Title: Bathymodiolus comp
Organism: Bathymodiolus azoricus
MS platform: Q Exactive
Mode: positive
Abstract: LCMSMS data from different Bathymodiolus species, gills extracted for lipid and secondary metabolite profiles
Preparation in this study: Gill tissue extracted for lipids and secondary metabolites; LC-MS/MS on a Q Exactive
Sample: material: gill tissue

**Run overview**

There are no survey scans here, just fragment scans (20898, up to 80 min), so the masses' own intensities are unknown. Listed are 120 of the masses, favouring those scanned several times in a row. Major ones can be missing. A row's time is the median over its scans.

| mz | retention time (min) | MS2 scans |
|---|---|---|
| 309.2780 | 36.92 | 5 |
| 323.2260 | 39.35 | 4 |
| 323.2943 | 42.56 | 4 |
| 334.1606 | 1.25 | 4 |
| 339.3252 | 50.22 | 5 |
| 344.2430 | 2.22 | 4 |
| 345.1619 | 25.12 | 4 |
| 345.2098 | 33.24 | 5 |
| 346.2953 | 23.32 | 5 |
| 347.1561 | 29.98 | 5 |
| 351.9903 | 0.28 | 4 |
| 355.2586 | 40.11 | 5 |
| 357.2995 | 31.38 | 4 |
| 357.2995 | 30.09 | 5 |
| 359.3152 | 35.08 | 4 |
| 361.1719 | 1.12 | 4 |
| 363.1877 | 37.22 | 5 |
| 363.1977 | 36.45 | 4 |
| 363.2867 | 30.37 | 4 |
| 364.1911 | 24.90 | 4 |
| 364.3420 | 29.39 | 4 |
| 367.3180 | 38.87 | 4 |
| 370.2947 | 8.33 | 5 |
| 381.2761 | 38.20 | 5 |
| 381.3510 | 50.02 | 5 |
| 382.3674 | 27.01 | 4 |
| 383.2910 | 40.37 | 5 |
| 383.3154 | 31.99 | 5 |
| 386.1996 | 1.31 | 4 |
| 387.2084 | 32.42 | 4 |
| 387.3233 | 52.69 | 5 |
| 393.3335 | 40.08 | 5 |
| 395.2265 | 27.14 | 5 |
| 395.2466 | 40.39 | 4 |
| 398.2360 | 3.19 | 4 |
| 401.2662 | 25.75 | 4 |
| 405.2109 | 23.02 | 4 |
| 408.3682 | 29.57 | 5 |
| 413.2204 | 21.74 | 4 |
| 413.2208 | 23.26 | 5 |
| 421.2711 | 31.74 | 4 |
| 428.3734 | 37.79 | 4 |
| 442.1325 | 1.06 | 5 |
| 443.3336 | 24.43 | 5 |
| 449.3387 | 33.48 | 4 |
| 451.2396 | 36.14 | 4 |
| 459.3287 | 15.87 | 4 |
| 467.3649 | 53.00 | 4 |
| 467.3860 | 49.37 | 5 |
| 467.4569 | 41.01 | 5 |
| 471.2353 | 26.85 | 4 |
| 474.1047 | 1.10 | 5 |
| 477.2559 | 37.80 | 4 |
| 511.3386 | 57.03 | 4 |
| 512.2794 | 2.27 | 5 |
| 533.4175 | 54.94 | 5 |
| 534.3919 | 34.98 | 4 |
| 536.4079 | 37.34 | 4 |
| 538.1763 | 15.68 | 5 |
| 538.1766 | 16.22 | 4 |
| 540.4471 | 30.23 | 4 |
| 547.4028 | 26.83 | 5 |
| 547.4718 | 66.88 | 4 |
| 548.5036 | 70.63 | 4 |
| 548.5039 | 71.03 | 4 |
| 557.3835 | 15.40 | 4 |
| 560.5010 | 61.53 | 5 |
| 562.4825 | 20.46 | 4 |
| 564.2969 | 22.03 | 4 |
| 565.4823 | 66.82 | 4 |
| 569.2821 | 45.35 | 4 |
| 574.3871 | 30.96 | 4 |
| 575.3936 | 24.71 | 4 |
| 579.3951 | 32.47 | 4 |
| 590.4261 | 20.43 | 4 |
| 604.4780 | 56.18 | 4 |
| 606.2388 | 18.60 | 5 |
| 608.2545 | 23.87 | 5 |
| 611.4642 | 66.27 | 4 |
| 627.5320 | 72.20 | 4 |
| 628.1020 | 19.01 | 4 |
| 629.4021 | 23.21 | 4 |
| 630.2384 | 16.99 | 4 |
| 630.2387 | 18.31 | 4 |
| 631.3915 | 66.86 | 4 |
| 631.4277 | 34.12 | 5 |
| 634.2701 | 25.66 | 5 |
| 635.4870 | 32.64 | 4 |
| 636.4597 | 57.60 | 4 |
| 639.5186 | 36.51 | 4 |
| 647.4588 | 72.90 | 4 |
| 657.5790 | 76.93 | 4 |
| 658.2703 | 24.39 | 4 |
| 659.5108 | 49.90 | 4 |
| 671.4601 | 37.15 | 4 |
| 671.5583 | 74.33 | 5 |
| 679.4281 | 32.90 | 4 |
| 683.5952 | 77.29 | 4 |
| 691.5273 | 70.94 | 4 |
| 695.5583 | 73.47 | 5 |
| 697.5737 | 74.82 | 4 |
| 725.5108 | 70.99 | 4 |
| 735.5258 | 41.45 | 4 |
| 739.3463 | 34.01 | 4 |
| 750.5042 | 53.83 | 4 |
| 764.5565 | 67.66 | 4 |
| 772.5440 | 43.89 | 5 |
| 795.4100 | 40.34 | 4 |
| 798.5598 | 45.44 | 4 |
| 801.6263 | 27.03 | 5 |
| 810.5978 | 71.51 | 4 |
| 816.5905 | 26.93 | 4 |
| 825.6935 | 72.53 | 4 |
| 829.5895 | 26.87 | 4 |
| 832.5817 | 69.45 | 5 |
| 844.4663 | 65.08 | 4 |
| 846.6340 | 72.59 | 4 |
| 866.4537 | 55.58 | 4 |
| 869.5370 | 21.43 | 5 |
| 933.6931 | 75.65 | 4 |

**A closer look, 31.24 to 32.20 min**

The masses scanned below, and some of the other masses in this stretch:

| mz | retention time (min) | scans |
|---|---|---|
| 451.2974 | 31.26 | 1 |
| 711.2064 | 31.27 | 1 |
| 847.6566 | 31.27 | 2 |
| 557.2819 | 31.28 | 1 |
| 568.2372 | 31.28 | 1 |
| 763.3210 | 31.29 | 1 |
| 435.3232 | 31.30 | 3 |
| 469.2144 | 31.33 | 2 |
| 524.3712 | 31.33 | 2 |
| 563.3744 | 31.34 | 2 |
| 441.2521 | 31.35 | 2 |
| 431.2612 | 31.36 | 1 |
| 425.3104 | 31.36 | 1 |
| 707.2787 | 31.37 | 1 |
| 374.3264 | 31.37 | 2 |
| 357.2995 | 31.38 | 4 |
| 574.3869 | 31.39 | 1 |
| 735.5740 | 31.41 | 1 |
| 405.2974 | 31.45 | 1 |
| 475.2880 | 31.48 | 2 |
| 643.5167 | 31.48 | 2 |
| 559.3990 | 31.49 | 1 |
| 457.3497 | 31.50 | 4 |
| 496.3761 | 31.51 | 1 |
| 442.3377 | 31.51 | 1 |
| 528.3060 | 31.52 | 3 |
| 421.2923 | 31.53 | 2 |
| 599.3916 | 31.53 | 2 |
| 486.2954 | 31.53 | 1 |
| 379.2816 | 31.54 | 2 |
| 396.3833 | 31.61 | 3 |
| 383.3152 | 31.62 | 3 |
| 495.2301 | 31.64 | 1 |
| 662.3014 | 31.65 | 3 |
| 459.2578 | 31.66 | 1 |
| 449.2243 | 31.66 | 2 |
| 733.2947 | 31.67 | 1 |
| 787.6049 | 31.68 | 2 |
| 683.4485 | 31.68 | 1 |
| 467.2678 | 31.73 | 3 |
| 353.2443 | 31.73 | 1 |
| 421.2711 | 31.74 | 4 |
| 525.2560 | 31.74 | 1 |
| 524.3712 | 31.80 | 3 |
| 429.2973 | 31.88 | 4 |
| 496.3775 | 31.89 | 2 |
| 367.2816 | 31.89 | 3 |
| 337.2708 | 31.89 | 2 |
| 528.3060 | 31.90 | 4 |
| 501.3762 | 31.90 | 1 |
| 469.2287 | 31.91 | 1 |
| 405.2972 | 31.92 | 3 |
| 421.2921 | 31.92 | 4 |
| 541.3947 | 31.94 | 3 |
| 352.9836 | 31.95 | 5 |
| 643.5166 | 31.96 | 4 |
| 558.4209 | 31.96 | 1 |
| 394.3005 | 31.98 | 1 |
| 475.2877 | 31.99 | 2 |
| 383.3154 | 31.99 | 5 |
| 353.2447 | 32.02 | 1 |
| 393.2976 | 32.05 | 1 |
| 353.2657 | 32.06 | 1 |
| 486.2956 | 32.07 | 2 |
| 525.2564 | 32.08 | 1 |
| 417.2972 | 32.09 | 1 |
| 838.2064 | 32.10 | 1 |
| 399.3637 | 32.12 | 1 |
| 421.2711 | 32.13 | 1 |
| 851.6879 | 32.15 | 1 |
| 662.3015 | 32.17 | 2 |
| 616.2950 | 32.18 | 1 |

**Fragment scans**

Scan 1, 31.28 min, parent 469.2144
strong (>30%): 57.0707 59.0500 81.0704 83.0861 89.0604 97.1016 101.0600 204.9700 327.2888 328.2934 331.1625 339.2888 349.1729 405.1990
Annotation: Mass differences fit CH2O2 + H2O to 405.1990. By mass alone: 101.0600 C5H9O2+, 97.1016 C7H13+, 89.0604 C4H9O2+, 83.0861 C6H11+, 81.0704 C6H9+, 57.0707 C4H9+. Formula: undetermined. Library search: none.

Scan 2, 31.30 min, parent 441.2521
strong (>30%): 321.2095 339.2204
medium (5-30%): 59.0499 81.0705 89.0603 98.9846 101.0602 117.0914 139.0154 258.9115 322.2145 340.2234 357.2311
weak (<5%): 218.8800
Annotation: By mass alone: 117.0914 C6H13O2+, 101.0602 C5H9O2+, 89.0603 C4H9O2+, 81.0705 C6H9+, 59.0499 C3H7O+. Formula: undetermined. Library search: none.

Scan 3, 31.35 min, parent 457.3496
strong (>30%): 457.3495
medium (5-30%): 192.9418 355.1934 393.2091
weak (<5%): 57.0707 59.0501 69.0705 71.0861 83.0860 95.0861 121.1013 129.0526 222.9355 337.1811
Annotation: By mass alone: 121.1013 C9H13+, 95.0861 C7H11+, 83.0860 C6H11+, 71.0861 C5H11+, 69.0705 C5H9+, 57.0707 C4H9+. Formula: undetermined. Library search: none.

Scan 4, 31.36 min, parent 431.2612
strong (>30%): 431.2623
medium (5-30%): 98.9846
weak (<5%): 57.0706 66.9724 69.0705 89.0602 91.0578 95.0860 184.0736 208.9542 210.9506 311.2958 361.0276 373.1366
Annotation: Likely formula C20H40O8 ([M+Na]+, ion C20H40NaO8+). Another ion of the same compound would help confirm this. Confidence 0.87.
Fragment ions: 431.2623 precursor | 95.0860 C7H11+ | 89.0602 C4H9O2+ | 69.0705 C5H9+ | 57.0706 C4H9+

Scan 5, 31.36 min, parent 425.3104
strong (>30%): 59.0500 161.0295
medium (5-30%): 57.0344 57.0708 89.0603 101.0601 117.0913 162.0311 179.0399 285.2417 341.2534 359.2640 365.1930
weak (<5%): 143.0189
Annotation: The ion is C21H45O8+. Confidence 0.99. Class: Organooxygen compounds.
Fragment ions: 117.0913 C6H13O2+ | 101.0601 C5H9O2+ | 89.0603 C4H9O2+ | 59.0500 C3H7O+ | 57.0708 C4H9+ | 57.0344 C3H5O+

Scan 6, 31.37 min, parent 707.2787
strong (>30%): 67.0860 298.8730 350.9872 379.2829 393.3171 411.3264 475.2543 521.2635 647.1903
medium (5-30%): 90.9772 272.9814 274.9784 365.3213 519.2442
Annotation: Formula: undetermined. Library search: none.

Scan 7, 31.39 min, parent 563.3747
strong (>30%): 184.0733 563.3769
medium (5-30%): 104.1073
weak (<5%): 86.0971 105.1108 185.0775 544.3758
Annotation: By mass alone: 104.1073 C5H14NO+, 86.0971 C5H12N+. Formula: undetermined. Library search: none.

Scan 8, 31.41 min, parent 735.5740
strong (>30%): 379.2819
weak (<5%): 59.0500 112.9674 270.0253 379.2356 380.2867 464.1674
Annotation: Ion formula probably C42H80NaO8+. Confidence 0.52.
Fragment ions: 379.2819 C21H40NaO4+

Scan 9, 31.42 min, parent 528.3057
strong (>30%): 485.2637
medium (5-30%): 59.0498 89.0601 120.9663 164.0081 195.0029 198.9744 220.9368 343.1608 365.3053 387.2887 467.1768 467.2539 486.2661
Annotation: Tentatively the lipid LPE 20:2 (C25H48NO7P, [M+Na]+). Confidence 0.63.
Fragment ions: 485.2637 C23H43NaO7P+ (C2H5N lost) | 467.2539 C23H41NaO6P+ (C2H7NO lost) | 387.2887 C23H40NaO3+ (C2H8NO4P lost) | 365.3053 C23H41O3+ (C2H7NNaO4P lost) | 195.0029 C3H9NaO6P+ | 164.0081 C2H8NNaO4P+ | 59.0498 C3H7O+

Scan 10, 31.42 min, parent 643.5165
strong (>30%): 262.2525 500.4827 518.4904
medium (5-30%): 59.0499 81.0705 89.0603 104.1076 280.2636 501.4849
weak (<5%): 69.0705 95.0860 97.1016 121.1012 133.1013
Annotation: [M+H]+ of C36H71N2O5P; a weak lead is CCCCCCCCCC=CCCC=CC(O)C(COP(=O)(O)CCN)NC(=O)CCCCCCCCCCCCCCC or something close to it. Confidence 0.52. Class: Sphingolipids.
Fragment ions: 500.4827 C34H62NO+ | 280.2636 C18H34NO+ | 104.1076 C5H14NO+ | 95.0860 C7H11+ | 81.0705 C6H9+ | 59.0499 C3H7O+
Structure candidates for C36H71N2O5P [M+H]+, most likely first: CCCCCCCCCC=CCCC=CC(O)C(COP(=O)(O)CCN)NC(=O)CCCCCCCCCCCCCCC, p=37% | none of these, p=63%

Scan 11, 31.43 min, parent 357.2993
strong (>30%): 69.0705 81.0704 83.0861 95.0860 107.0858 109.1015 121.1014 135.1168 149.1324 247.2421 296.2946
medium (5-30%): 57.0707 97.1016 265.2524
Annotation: C21H40O4, seen as [M+H]+: MG 18:1.
Fragment ions: 265.2524 C18H33O+ (C3H8O3 lost) | 247.2421 C18H31+ | 149.1324 C11H17+ | 135.1168 C10H15+ | 121.1014 C9H13+ | 109.1015 C8H13+ | 107.0858 C8H11+ | 97.1016 C7H13+ | 95.0860 C7H11+ | 83.0861 C6H11+ | 81.0704 C6H9+ | 69.0705 C5H9+ | 57.0707 C4H9+

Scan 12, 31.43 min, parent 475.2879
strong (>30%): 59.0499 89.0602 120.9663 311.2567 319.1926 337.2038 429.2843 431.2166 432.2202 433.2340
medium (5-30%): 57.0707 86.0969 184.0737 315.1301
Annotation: Mass differences fit CH2O2 to 429.2843. By mass alone: 89.0602 C4H9O2+, 86.0969 C5H12N+, 59.0499 C3H7O+, 57.0707 C4H9+. Formula: undetermined. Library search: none.

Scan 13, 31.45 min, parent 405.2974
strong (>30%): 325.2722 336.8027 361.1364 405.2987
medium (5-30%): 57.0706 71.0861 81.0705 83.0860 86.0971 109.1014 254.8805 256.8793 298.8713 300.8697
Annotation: By mass alone: 109.1014 C8H13+, 86.0971 C5H12N+, 83.0860 C6H11+, 81.0705 C6H9+, 71.0861 C5H11+, 57.0706 C4H9+. Formula: undetermined. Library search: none.

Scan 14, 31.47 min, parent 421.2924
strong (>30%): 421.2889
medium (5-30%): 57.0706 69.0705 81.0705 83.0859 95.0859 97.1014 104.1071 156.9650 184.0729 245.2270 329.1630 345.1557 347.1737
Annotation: By mass alone: 104.1071 C5H14NO+, 97.1014 C7H13+, 95.0859 C7H11+, 83.0859 C6H11+, 81.0705 C6H9+, 69.0705 C5H9+, 57.0706 C4H9+. Formula: undetermined. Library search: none.

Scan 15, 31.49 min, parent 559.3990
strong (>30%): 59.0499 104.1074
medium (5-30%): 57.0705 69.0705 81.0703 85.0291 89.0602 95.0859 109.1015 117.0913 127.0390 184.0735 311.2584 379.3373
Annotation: Ion formula probably C34H55O6+. Confidence 0.81.
Fragment ions: 379.3373 C28H43+ (C6H12O6 lost) | 311.2584 C19H35O3+ | 127.0390 C6H7O3+ | 117.0913 C6H13O2+ | 109.1015 C8H13+ | 95.0859 C7H11+ | 85.0291 C4H5O2+ | 81.0703 C6H9+ | 69.0705 C5H9+ | 59.0499 C3H7O+ | 57.0705 C4H9+

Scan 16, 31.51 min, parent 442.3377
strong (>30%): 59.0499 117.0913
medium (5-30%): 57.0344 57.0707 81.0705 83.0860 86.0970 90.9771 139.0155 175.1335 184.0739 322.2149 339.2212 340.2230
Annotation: [M+NH4]+ of C21H44O8; probably PPG (7), CC(O)COC(C)COC(C)COC(C)COC(C)COC(C)COC(C)CO or a near isomer. Confidence 0.90. Class: Organooxygen compounds.
Fragment ions: 175.1335 C9H19O3+ | 117.0913 C6H13O2+ | 83.0860 C6H11+ | 81.0705 C6H9+ | 59.0499 C3H7O+ | 57.0707 C4H9+ | 57.0344 C3H5O+
Structure candidates for C21H44O8 [M+NH4]+, most likely first: PPG (7), CC(O)COC(C)COC(C)COC(C)COC(C)COC(C)COC(C)CO, p=33% | CC(O)COCC(C)OCC(C)OCC(C)OCC(C)OCC(C)OCC(C)O, p=6% | none of these, p=61%

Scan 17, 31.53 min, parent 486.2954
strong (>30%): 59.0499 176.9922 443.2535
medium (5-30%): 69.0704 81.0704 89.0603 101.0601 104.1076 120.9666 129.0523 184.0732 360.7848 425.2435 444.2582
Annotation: Probably LPE O-18:2, C23H46NO6P, as [M+Na]+. Confidence 0.78.
Fragment ions: 443.2535 C21H41NaO6P+ (C2H5N lost) | 425.2435 C21H39NaO5P+ (C2H7NO lost) | 176.9922 C3H7NaO5P+ | 129.0523 C4H10NaO3+ | 104.1076 C5H14NO+ | 101.0601 C5H9O2+ | 81.0704 C6H9+ | 69.0704 C5H9+ | 59.0499 C3H7O+

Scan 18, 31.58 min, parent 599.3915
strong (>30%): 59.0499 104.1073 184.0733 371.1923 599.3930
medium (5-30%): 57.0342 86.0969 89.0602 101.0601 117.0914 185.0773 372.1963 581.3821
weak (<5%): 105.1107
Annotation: Mass differences fit H2O to 581.3821. By mass alone: 117.0914 C6H13O2+, 104.1073 C5H14NO+, 101.0601 C5H9O2+, 89.0602 C4H9O2+, 86.0969 C5H12N+, 59.0499 C3H7O+, 57.0342 C3H5O+. Formula: undetermined. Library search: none.

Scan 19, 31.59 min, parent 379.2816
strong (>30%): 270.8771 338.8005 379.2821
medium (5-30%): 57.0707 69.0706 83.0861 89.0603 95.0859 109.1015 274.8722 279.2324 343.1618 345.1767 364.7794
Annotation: Likely formula C21H40O4 ([M+Na]+, ion C21H40NaO4+).

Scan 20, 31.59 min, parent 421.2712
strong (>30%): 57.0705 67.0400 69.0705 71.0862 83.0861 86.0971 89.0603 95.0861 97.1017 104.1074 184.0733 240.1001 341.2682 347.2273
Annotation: By mass alone: 104.1074 C5H14NO+, 97.1017 C7H13+, 95.0861 C7H11+, 89.0603 C4H9O2+, 86.0971 C5H12N+, 83.0861 C6H11+, 71.0862 C5H11+, 69.0705 C5H9+, 57.0705 C4H9+. Formula: undetermined. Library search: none.

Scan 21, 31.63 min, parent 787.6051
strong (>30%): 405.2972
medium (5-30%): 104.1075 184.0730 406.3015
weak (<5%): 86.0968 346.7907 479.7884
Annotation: Probably MG 20:2, C23H42O4, as [2M+Na]+. Another ion of the same compound would help confirm this. Confidence 0.76.
Fragment ions: 405.2972 C23H42NaO4+

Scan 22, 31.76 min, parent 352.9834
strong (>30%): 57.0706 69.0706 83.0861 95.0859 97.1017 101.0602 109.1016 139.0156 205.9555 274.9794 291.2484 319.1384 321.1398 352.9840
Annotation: By mass alone: 109.1016 C8H13+, 101.0602 C5H9O2+, 97.1017 C7H13+, 95.0859 C7H11+, 83.0861 C6H11+, 69.0706 C5H9+, 57.0706 C4H9+. Formula: undetermined. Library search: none.

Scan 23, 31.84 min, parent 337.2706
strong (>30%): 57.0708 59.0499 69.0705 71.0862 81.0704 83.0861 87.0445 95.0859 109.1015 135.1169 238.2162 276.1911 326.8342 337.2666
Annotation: By mass alone: 135.1169 C10H15+, 109.1015 C8H13+, 95.0859 C7H11+, 87.0445 C4H7O2+, 83.0861 C6H11+, 81.0704 C6H9+, 71.0862 C5H11+, 69.0705 C5H9+, 59.0499 C3H7O+. Formula: undetermined. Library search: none.

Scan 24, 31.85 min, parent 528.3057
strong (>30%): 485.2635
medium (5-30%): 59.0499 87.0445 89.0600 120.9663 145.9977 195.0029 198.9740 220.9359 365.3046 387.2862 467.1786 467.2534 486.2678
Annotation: Tentatively the lipid LPE 20:2 (C25H48NO7P, [M+Na]+). Confidence 0.63.
Fragment ions: 485.2635 C23H43NaO7P+ (C2H5N lost) | 467.2534 C23H41NaO6P+ (C2H7NO lost) | 195.0029 C3H9NaO6P+ | 145.9977 C2H6NNaO3P+ | 87.0445 C4H7O2+ | 59.0499 C3H7O+

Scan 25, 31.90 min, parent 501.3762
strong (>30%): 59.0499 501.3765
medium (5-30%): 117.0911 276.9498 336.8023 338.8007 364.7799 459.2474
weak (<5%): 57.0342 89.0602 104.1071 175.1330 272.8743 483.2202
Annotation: By mass alone: 117.0911 C6H13O2+, 104.1071 C5H14NO+, 89.0602 C4H9O2+, 59.0499 C3H7O+, 57.0342 C3H5O+. Formula: undetermined. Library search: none.

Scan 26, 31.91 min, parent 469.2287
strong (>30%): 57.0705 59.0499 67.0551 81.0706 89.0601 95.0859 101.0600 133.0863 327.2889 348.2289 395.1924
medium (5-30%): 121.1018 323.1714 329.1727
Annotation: Mass differences fit C6H10O4 to 323.1714. By mass alone: 133.0863 C6H13O3+, 121.1018 C9H13+, 101.0600 C5H9O2+, 95.0859 C7H11+, 89.0601 C4H9O2+, 81.0706 C6H9+, 67.0551 C5H7+, 59.0499 C3H7O+, 57.0705 C4H9+. Tentative formulas, best first: C21H33N4O8+ 0.11. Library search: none.

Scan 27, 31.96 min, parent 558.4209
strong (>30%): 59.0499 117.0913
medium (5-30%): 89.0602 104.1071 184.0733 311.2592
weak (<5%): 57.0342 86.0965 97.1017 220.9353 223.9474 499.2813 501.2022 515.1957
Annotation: Likely PPG (9), CC(O)COC(C)COC(C)COC(C)COC(C)COC(C)COC(C)COC(C)COC(C)CO (C27H56O10, [M+NH4]+). Confidence 0.89. Class: Organooxygen compounds.
Fragment ions: 117.0913 C6H13O2+ | 89.0602 C4H9O2+ from *COC(C)CO | 59.0499 C3H7O+ | 57.0342 C3H5O+
Structure candidates for C27H56O10 [M+NH4]+, most likely first: PPG (9), CC(O)COC(C)COC(C)COC(C)COC(C)COC(C)COC(C)COC(C)COC(C)CO, p=89% | none of these, p=11%

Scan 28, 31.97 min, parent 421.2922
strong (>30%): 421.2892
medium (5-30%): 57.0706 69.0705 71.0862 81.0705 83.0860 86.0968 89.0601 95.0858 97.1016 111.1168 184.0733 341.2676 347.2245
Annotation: By mass alone: 111.1168 C8H15+, 97.1016 C7H13+, 95.0858 C7H11+, 89.0601 C4H9O2+, 86.0968 C5H12N+, 83.0860 C6H11+, 81.0705 C6H9+, 71.0862 C5H11+, 69.0705 C5H9+, 57.0706 C4H9+. Formula: undetermined. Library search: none.

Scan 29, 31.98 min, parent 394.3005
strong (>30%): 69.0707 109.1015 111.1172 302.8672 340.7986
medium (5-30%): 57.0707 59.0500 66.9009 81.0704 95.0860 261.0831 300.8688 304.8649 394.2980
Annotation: Likely formula C22H42O4 ([M+Na]+, ion C22H42NaO4+). What was isolated is the M+1 isotope of that ion. Confidence 0.74.

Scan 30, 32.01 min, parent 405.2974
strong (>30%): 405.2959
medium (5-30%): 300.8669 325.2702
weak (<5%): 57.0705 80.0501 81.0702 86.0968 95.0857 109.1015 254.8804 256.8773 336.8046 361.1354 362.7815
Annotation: By mass alone: 109.1015 C8H13+, 95.0857 C7H11+, 86.0968 C5H12N+, 81.0702 C6H9+, 80.0501 C5H6N+, 57.0705 C4H9+. Formula: undetermined. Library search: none.

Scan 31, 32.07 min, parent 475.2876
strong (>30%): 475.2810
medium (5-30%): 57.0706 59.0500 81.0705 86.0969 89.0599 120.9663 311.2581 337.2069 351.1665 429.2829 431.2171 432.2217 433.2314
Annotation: Mass differences fit CH2O2 to 429.2829. By mass alone: 89.0599 C4H9O2+, 86.0969 C5H12N+, 81.0705 C6H9+, 57.0706 C4H9+. Formula: undetermined. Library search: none.

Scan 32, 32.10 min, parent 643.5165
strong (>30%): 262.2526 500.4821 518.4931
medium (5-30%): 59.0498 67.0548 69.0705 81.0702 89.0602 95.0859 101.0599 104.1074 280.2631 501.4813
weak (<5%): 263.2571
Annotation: [M+H]+ of C36H71N2O5P; a weak lead is CCCCCCCCCC=CCCC=CC(O)C(COP(=O)(O)CCN)NC(=O)CCCCCCCCCCCCCCC or something close to it. Confidence 0.52. Class: Sphingolipids.
Fragment ions: 518.4931 C34H64NO2+ (C2H8NO3P lost) | 500.4821 C34H62NO+ | 280.2631 C18H34NO+ | 262.2526 C18H32N+ | 104.1074 C5H14NO+ | 101.0599 C5H9O2+ | 95.0859 C7H11+ | 81.0702 C6H9+ | 69.0705 C5H9+ | 67.0548 C5H7+ | 59.0498 C3H7O+
Structure candidates for C36H71N2O5P [M+H]+, most likely first: CCCCCCCCCC=CCCC=CC(O)C(COP(=O)(O)CCN)NC(=O)CCCCCCCCCCCCCCC, p=37% | none of these, p=63%

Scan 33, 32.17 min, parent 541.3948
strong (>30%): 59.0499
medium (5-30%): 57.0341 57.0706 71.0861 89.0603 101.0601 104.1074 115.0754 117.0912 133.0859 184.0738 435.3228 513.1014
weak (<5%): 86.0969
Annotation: Tentatively PPG (9), CC(O)COC(C)COC(C)COC(C)COC(C)COC(C)COC(C)COC(C)COC(C)CO (C27H56O10, [M+H]+). Confidence 0.61.
Fragment ions: 133.0859 C6H13O3+ | 117.0912 C6H13O2+ | 115.0754 C6H11O2+ | 101.0601 C5H9O2+ | 89.0603 C4H9O2+ | 71.0861 C5H11+ | 59.0499 C3H7O+ | 57.0706 C4H9+ | 57.0341 C3H5O+
Structure candidates for C27H56O10 [M+H]+, most likely first: PPG (9), CC(O)COC(C)COC(C)COC(C)COC(C)COC(C)COC(C)COC(C)COC(C)CO, p=61% | none of these, p=39%

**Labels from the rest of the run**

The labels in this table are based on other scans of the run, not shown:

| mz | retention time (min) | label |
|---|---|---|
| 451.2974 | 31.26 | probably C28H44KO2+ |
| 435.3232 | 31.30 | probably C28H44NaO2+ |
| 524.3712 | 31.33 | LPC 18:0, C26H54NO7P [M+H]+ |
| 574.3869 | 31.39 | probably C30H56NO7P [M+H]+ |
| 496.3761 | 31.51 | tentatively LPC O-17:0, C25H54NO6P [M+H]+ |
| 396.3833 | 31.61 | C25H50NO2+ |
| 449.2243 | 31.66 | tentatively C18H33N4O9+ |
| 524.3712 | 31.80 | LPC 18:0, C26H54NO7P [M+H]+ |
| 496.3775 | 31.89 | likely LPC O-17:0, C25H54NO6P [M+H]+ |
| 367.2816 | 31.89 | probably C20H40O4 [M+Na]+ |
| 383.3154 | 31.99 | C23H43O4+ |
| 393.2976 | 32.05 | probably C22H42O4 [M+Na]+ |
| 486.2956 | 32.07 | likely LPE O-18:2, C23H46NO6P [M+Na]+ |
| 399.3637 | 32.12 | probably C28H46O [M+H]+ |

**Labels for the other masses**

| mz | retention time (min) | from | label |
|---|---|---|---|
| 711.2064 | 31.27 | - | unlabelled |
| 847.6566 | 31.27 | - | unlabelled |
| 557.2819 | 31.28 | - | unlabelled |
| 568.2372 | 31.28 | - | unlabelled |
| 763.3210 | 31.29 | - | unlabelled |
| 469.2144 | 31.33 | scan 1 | unlabelled |
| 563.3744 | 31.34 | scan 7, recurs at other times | unlabelled (perhaps background, or a peak's tail) |
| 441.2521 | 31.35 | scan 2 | unlabelled |
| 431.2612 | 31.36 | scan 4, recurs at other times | probably C20H40O8 [M+Na]+ (perhaps background, or a peak's tail) |
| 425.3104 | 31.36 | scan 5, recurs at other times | C21H45O8+ (perhaps background, or a peak's tail) |
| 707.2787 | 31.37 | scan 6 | unlabelled |
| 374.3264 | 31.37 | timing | probably [M+NH4]+ of the molecule that gives 357.2995 (putatively MG 18:1) |
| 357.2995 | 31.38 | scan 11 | putatively MG 18:1, C21H40O4 [M+H]+ |
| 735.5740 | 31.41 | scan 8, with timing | probably [2M+Na]+ of the molecule that gives 357.2995 (putatively MG 18:1) |
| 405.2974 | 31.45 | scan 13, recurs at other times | unlabelled (perhaps background, or a peak's tail) |
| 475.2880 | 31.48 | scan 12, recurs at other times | unlabelled (perhaps background, or a peak's tail) |
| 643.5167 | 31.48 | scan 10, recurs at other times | tentatively CCCCCCCCCC=CCCC=CC(O)C(COP(=O)(O)CCN)NC(=O)CCCCCCCCCCCCCCC or an isomer, C36H71N2O5P [M+H]+ (perhaps background, or a peak's tail) |
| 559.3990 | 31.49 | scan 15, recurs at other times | tentatively C34H55O6+ (perhaps background, or a peak's tail) |
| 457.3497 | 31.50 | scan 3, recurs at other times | unlabelled (perhaps background, or a peak's tail) |
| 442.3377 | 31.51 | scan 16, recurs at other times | likely PPG (7) or an isomer, C21H44O8 [M+NH4]+, usually a lab contaminant (perhaps background, or a peak's tail) |
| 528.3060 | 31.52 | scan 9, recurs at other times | tentatively LPE 20:2, C25H48NO7P [M+Na]+ (perhaps background, or a peak's tail) |
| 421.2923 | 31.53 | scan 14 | unlabelled |
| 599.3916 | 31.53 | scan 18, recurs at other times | unlabelled (perhaps background, or a peak's tail) |
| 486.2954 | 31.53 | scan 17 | likely LPE O-18:2, C23H46NO6P [M+Na]+ |
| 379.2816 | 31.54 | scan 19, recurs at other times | probably C21H40O4 [M+Na]+ (perhaps background, or a peak's tail) |
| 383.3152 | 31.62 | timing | probably [M+H]+ of the molecule that gives 787.6049 (likely MG 20:2) |
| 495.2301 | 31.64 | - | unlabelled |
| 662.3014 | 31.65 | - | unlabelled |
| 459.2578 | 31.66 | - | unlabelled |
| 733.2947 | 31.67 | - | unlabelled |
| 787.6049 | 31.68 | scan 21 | likely MG 20:2, C23H42O4 [2M+Na]+ |
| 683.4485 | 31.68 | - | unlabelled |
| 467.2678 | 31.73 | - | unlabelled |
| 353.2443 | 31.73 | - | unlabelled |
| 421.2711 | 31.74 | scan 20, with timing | probably [M+K]+ of the molecule that gives 787.6049 (likely MG 20:2) |
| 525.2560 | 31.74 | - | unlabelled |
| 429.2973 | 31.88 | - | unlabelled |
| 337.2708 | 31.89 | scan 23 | unlabelled |
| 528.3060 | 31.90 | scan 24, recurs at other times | tentatively LPE 20:2, C25H48NO7P [M+Na]+ (perhaps background, or a peak's tail) |
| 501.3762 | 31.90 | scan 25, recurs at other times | unlabelled (perhaps background, or a peak's tail) |
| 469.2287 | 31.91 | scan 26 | unlabelled |
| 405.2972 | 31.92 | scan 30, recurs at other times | unlabelled (perhaps background, or a peak's tail) |
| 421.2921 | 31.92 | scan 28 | unlabelled |
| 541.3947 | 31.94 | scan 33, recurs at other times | tentatively PPG (9), C27H56O10 [M+H]+, usually a lab contaminant (perhaps background, or a peak's tail) |
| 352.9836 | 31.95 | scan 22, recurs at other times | unlabelled (perhaps background, or a peak's tail) |
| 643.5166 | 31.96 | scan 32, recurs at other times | tentatively CCCCCCCCCC=CCCC=CC(O)C(COP(=O)(O)CCN)NC(=O)CCCCCCCCCCCCCCC or an isomer, C36H71N2O5P [M+H]+ (perhaps background, or a peak's tail) |
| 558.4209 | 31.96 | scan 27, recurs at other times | likely PPG (9), C27H56O10 [M+NH4]+, usually a lab contaminant (perhaps background, or a peak's tail) |
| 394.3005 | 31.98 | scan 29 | perhaps an isotope peak of C22H42NaO4+ |
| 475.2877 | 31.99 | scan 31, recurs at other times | unlabelled (perhaps background, or a peak's tail) |
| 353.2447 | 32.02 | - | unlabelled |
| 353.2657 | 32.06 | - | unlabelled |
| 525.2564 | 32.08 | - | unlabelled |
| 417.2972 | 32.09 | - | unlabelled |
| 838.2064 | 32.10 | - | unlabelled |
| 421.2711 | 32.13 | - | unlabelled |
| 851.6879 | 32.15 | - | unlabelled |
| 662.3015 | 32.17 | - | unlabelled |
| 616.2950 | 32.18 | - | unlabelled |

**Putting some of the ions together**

- At 31.38 min, 3 masses probably come from one molecule, putatively MG 18:1 (C21H40O4): 357.2995 [M+H]+, 374.3264 [M+NH4]+ and 735.5740 [2M+Na]+.
- At 31.68 min, 3 masses probably come from one molecule, likely MG 20:2 (C23H42O4): 787.6049 [2M+Na]+, 383.3152 [M+H]+ and 421.2711 [M+K]+.